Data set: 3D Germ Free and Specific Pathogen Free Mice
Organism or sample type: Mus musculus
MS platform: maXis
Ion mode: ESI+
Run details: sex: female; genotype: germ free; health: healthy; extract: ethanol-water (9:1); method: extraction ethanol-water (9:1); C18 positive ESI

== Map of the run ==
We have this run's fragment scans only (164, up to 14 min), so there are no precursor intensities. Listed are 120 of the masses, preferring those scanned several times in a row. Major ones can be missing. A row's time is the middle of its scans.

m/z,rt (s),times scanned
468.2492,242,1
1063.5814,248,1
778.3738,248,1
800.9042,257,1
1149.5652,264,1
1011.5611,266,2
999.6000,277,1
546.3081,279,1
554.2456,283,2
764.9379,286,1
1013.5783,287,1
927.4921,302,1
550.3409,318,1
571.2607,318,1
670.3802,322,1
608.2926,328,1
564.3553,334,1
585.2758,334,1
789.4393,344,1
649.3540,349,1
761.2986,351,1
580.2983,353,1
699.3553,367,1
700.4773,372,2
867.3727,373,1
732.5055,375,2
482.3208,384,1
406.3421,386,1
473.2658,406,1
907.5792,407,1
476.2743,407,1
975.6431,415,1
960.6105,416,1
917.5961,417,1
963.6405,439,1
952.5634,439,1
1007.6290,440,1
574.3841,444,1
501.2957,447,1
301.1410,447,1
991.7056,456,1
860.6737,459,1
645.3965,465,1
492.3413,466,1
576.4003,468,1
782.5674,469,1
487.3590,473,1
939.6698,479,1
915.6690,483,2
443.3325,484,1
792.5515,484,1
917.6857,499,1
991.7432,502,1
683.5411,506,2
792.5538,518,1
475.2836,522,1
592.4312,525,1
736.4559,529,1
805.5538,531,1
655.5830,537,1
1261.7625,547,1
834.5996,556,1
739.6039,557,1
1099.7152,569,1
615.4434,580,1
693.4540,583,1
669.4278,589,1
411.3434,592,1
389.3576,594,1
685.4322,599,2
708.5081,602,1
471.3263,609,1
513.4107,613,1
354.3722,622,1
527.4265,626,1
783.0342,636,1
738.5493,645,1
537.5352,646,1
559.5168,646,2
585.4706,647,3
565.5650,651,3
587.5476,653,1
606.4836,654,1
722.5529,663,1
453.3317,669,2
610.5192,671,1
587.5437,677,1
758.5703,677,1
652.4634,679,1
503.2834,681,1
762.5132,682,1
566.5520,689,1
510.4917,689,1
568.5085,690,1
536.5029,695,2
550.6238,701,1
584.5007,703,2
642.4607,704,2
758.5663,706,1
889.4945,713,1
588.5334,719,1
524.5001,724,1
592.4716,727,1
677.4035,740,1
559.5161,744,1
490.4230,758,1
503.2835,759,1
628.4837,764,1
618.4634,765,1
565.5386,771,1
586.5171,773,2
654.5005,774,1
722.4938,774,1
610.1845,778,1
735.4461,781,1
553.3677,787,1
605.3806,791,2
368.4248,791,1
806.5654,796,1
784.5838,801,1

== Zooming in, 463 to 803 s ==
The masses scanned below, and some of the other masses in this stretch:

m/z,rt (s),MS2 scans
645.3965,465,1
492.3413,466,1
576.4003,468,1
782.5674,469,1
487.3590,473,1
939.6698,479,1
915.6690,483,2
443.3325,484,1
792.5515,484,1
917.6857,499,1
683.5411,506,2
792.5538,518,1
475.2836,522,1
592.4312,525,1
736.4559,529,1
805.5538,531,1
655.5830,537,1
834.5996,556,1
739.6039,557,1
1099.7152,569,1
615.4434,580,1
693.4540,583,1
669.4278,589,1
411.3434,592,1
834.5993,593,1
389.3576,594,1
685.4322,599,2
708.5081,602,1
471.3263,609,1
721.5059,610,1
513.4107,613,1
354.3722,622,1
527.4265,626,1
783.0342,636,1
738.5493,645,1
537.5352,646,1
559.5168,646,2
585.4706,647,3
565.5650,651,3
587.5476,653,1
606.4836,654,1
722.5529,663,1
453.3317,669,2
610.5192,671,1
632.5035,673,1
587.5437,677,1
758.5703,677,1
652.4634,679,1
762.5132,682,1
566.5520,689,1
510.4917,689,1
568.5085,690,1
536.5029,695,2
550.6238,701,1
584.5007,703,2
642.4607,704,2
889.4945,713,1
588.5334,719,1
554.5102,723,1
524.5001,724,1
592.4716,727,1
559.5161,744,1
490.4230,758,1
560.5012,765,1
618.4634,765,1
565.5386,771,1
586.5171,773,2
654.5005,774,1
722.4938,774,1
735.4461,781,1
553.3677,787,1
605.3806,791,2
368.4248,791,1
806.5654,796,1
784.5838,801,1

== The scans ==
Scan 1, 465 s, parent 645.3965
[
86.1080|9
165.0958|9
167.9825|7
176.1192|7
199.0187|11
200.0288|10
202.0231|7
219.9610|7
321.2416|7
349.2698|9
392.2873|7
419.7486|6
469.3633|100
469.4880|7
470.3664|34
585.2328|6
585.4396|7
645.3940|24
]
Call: Best ion formula, uncertain: C35H58NaO9+.
Peak assignments:
349.2698 C20H38NaO3+
469.3633 C29H50NaO3+
645.3940 C35H58NaO9+ precursor

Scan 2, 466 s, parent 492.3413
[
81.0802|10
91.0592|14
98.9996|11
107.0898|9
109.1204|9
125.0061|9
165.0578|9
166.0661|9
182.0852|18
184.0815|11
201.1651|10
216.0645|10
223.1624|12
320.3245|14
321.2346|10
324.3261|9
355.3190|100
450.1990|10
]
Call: Best ion formula, uncertain: C25H51NO6P+. This scan alone may not settle the call.
Peak assignments:
166.0661 C12H8N+
324.3261 C21H42NO+
355.3190 C22H43O3+

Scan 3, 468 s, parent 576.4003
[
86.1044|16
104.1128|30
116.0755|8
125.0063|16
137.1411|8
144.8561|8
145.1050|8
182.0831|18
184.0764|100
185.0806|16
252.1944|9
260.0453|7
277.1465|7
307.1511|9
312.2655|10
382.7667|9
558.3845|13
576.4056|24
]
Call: Probably LPC 22:2, C30H58NO7P, as [M+H]+.

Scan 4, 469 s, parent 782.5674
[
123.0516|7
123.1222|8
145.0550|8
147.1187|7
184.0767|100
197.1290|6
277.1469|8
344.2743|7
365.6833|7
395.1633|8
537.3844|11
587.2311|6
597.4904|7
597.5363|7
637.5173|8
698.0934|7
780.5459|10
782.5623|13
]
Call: Probably PC 36:4, C44H80NO8P, as [M+H]+.
Peak assignments:
184.0767 C12H10NO+
197.1290 C8H22O3P+
597.5363 C37H74O3P+
782.5623 C44H81NO8P+ precursor

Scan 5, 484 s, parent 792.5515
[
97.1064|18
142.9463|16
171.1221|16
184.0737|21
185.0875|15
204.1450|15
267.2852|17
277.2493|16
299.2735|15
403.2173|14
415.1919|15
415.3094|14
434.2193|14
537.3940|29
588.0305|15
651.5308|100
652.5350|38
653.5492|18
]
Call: Best ion formula, uncertain: C45H79NO8P+.

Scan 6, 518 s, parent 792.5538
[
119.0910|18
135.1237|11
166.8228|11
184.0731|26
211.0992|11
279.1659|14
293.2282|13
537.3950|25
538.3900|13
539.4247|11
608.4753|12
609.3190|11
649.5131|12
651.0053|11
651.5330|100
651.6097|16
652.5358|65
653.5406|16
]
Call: Composition C45H79NO8P+; not identified further.

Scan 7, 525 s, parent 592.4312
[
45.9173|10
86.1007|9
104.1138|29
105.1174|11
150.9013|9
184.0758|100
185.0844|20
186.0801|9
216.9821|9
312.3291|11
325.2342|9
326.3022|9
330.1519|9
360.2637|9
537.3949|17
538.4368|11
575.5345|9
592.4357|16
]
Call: Tentatively the lipid PC O-23:1 (C31H62NO7P, [M+H]+).
Peak assignments:
184.0758 C12H10NO+
185.0844 C12H11NO+•
537.3949 C31H56NO4P+•
592.4357 C31H63NO7P+ precursor

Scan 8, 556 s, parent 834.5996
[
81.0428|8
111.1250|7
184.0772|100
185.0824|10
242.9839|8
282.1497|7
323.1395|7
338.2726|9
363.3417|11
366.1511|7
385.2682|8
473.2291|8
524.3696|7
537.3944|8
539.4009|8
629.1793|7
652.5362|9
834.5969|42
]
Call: Best ion formula, uncertain: C48H85NO8P+.

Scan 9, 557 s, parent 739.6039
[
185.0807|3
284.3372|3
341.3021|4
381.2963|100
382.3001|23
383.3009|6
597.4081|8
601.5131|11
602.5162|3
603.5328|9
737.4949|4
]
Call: Composition C42H84NaO8+; not identified further. This scan alone may not settle the call.
Peak assignments:
381.2963 C21H42NaO4+

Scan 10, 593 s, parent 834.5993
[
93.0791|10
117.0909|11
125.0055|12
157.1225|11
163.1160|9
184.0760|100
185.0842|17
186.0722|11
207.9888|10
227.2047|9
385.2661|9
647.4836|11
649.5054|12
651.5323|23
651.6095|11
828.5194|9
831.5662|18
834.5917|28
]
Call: Probably PC 40:6, C48H84NO8P, as [M+H]+.
Peak assignments:
117.0909 C6H13O2+
157.1225 C9H17O2+
184.0760 C12H10NO+
185.0842 C12H11NO+•
647.4836 C39H68O5P+
651.6095 C45H79O2+
834.5917 C48H85NO8P+ precursor

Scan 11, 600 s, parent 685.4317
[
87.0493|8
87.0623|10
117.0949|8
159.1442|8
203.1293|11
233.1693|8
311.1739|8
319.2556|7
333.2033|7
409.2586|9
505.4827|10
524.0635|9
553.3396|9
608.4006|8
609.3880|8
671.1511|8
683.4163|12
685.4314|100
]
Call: Best ion formula, uncertain: C42H63NaO4P+. Another ion of the same compound would help confirm this.

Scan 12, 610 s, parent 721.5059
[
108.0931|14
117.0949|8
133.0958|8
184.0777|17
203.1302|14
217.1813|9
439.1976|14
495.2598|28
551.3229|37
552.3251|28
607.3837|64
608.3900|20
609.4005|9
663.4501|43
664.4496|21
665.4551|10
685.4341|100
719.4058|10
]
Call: Best ion formula, uncertain: C44H70N2O4P+. Another ion of the same compound would help confirm this.

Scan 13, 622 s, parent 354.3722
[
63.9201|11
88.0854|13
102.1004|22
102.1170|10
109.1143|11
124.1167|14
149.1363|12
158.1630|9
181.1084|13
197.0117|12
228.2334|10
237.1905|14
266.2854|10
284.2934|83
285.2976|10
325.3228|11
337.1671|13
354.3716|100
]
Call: Best ion formula, uncertain: C23H48NO+.

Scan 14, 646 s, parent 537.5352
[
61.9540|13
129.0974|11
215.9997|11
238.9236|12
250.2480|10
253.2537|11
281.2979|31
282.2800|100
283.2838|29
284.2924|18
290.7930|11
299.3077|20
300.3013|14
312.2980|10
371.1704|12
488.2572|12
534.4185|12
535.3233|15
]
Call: Best ion formula, uncertain: C34H69N2O2+.

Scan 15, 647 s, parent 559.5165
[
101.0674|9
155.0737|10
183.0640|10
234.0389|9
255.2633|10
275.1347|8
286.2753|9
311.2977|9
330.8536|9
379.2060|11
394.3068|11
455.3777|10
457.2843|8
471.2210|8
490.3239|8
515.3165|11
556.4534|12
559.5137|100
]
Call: Best ion formula, uncertain: C34H68N2NaO2+. Another ion of the same compound would help confirm this.

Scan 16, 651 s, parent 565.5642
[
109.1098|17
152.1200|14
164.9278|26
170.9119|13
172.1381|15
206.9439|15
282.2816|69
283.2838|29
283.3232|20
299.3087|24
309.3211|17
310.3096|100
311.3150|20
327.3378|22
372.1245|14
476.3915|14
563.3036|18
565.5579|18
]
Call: Best ion formula, uncertain: C36H73N2O2+. Much of the strong signal is not assigned to this ion.

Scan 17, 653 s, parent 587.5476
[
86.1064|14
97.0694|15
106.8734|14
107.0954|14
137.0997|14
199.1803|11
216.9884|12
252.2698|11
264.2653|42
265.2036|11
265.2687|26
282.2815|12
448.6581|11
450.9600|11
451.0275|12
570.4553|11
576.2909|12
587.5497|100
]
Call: Best ion formula, uncertain: C36H72N2NaO2+. Another ion of the same compound would help confirm this.

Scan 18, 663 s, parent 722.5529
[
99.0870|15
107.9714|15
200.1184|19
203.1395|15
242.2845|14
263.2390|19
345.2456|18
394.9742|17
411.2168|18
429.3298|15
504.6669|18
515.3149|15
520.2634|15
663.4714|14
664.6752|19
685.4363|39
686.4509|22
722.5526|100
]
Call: Best ion formula, uncertain: C40H77NNaO8+. Another ion of the same compound would help confirm this.

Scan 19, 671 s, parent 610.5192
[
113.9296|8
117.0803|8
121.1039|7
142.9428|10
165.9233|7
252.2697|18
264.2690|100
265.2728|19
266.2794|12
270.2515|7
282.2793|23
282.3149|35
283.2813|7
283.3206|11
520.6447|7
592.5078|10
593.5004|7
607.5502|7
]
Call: Probably Cer 40:7;O2, C40H67NO3, as [M+H]+.
Peak assignments:
252.2697 C17H34N+
264.2690 C18H34N+
282.2793 C18H36NO+
282.3149 C19H40N+
592.5078 C40H66NO2+ (H2O lost)

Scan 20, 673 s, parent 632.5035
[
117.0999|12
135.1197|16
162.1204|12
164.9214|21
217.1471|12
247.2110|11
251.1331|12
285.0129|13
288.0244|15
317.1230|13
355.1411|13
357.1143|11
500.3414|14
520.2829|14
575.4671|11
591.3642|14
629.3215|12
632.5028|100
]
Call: Elutes with scan 19, and the two masses fit one molecule, C40H67NO3, as [M+H]+ there and [M+Na]+ here. The ion is then C40H67NNaO3+.

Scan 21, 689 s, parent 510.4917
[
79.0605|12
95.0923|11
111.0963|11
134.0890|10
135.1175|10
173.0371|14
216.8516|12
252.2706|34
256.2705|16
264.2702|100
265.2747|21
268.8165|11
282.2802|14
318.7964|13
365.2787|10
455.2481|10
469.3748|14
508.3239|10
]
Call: Small ions: 135.1175 C10H15+.

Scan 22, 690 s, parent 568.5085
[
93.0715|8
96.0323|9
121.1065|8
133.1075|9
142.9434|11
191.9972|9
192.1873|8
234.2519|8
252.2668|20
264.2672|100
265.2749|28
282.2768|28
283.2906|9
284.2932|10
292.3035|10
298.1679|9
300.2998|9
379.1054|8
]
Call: C38H66NO2+; most likely C38H67NO3 as [M+H-H2O]+. No structure assigned. Likely class: Sphingolipids.
Peak assignments:
264.2672 C18H34N+
284.2932 C18H38NO+

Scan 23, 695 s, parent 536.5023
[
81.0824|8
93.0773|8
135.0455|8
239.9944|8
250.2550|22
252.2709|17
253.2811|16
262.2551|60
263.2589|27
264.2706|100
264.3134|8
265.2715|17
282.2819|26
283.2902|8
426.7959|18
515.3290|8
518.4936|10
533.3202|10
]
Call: Best ion formula, uncertain: C34H66NO3+.

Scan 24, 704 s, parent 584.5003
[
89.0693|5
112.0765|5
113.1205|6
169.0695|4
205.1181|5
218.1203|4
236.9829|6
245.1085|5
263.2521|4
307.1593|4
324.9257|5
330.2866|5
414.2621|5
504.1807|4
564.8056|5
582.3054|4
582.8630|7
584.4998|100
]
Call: Composition C36H67NNaO3+; not identified further. Another ion of the same compound would help confirm this.

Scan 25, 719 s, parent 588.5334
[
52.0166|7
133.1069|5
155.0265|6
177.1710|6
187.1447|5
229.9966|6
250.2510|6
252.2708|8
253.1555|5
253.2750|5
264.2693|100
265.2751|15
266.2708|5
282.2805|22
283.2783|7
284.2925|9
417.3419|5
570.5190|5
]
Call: Probably Cer 38:4;O2, C38H69NO3, as [M+H]+.
Peak assignments:
264.2693 C18H34N+
282.2805 C18H36NO+

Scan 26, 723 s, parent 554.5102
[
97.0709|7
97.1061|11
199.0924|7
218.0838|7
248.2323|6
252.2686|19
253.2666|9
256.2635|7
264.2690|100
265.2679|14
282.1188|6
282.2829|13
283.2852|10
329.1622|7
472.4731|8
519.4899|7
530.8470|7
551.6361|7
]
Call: Best ion formula, uncertain: C34H68NO4+. This scan alone may not settle the call.
Peak assignments:
252.2686 C17H34N+
256.2635 C16H34NO+
264.2690 C18H34N+
472.4731 C29H62NO3+ (C5H6O lost)

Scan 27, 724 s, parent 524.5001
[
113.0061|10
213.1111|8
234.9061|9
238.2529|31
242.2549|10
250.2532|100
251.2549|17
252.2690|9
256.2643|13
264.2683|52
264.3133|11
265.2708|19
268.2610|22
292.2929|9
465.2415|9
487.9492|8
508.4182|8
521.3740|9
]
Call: Tentative formulas, best first: C33H66NO3+, score 0.09.

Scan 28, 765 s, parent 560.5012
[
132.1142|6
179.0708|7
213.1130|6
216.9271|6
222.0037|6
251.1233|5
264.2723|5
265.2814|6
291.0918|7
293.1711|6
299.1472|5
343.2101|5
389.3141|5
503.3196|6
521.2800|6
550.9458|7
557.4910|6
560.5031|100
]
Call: Composition C34H67NNaO3+; not identified further. Another ion of the same compound would help confirm this.

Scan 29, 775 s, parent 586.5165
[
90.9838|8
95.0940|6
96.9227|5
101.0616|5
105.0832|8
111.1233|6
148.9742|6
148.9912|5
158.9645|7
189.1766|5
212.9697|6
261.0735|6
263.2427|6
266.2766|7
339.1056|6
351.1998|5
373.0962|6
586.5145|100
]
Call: Best ion formula, uncertain: C36H69NNaO3+. Another ion of the same compound would help confirm this.

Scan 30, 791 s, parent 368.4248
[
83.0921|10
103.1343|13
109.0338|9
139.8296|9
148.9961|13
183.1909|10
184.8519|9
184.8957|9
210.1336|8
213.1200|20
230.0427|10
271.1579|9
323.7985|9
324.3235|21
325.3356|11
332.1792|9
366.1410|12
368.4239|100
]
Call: Best ion formula, uncertain: C25H54N+.

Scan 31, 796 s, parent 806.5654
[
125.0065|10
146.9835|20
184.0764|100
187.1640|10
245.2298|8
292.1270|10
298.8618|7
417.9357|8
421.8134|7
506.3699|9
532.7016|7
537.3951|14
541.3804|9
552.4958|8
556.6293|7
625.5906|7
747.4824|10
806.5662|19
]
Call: C46H81NO8P+; most likely C46H80NO8P as [M+H]+. No structure assigned. Likely class: Glycerophospholipids.
Peak assignments:
146.9835 C4H4O4P+
184.0764 C12H10NO+
537.3951 C35H53O4+
541.3804 C34H54O3P+
552.4958 C34H66NO4+
625.5906 C43H77O2+
806.5662 C46H81NO8P+ precursor

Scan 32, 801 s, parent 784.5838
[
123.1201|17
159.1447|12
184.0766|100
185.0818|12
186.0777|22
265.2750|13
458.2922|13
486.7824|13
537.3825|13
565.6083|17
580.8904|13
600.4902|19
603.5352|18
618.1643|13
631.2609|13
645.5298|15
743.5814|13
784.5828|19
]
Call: Probably PC 36:3, C44H82NO8P, as [M+H]+.

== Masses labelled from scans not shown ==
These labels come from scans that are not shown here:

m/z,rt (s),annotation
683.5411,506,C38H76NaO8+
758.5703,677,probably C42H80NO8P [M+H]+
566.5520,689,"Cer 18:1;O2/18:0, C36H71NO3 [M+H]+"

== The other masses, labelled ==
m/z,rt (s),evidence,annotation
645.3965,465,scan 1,tentatively C35H58NaO9+
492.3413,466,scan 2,tentatively C25H51NO6P+
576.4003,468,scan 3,"likely LPC 22:2, C30H58NO7P [M+H]+"
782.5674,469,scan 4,"likely PC 36:4, C44H80NO8P [M+H]+"
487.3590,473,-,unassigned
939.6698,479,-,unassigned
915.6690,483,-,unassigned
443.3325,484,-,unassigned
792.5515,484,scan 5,tentatively C45H79NO8P+
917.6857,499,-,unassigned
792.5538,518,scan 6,probably C45H79NO8P+
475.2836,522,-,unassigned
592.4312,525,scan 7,"tentatively PC O-23:1, C31H62NO7P [M+H]+"
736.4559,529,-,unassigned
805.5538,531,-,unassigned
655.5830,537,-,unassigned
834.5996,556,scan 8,tentatively C48H85NO8P+
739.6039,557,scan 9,probably C42H84NaO8+
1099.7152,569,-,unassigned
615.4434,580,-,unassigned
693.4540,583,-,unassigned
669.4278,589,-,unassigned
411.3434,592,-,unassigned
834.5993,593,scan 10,"likely PC 40:6, C48H84NO8P [M+H]+"
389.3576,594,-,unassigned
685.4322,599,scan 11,tentatively C42H63NaO4P+
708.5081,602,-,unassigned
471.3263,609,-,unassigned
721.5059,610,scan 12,tentatively C44H70N2O4P+
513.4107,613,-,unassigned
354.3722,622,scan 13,tentatively C23H48NO+
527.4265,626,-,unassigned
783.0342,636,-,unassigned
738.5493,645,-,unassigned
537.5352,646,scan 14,tentatively C34H69N2O2+
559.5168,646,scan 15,tentatively C34H68N2NaO2+
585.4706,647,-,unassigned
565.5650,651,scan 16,tentatively C36H73N2O2+ (the spectrum may be mixed)
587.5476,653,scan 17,tentatively C36H72N2NaO2+
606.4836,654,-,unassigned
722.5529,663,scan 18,tentatively C40H77NNaO8+
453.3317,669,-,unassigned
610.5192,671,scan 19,"likely Cer 40:7;O2, C40H67NO3 [M+H]+"
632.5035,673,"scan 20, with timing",probably [M+Na]+ of the molecule that gives 610.5192 (likely Cer 40:7;O2)
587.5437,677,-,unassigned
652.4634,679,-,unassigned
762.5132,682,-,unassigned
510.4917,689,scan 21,unassigned
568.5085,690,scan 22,probably C38H67NO3 [M+H-H2O]+
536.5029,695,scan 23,tentatively C34H66NO3+
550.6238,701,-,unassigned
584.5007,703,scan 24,probably C36H67NNaO3+
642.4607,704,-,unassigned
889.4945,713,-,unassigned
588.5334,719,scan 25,"likely Cer 38:4;O2, C38H69NO3 [M+H]+"
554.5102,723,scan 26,tentatively C34H68NO4+
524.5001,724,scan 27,unassigned
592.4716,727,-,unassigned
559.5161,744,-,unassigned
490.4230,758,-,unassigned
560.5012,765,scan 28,probably C34H67NNaO3+
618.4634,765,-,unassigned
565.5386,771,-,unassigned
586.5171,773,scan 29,tentatively C36H69NNaO3+
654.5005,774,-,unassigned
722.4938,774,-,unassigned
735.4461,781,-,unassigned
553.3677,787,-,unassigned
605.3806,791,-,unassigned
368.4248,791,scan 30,tentatively C25H54N+
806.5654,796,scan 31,probably C46H80NO8P [M+H]+
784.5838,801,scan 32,"likely PC 36:3, C44H82NO8P [M+H]+"

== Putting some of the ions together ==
- At 671 s, 2 masses probably come from one molecule, likely Cer 40:7;O2 (C40H67NO3): 610.5192 [M+H]+ and 632.5035 [M+Na]+.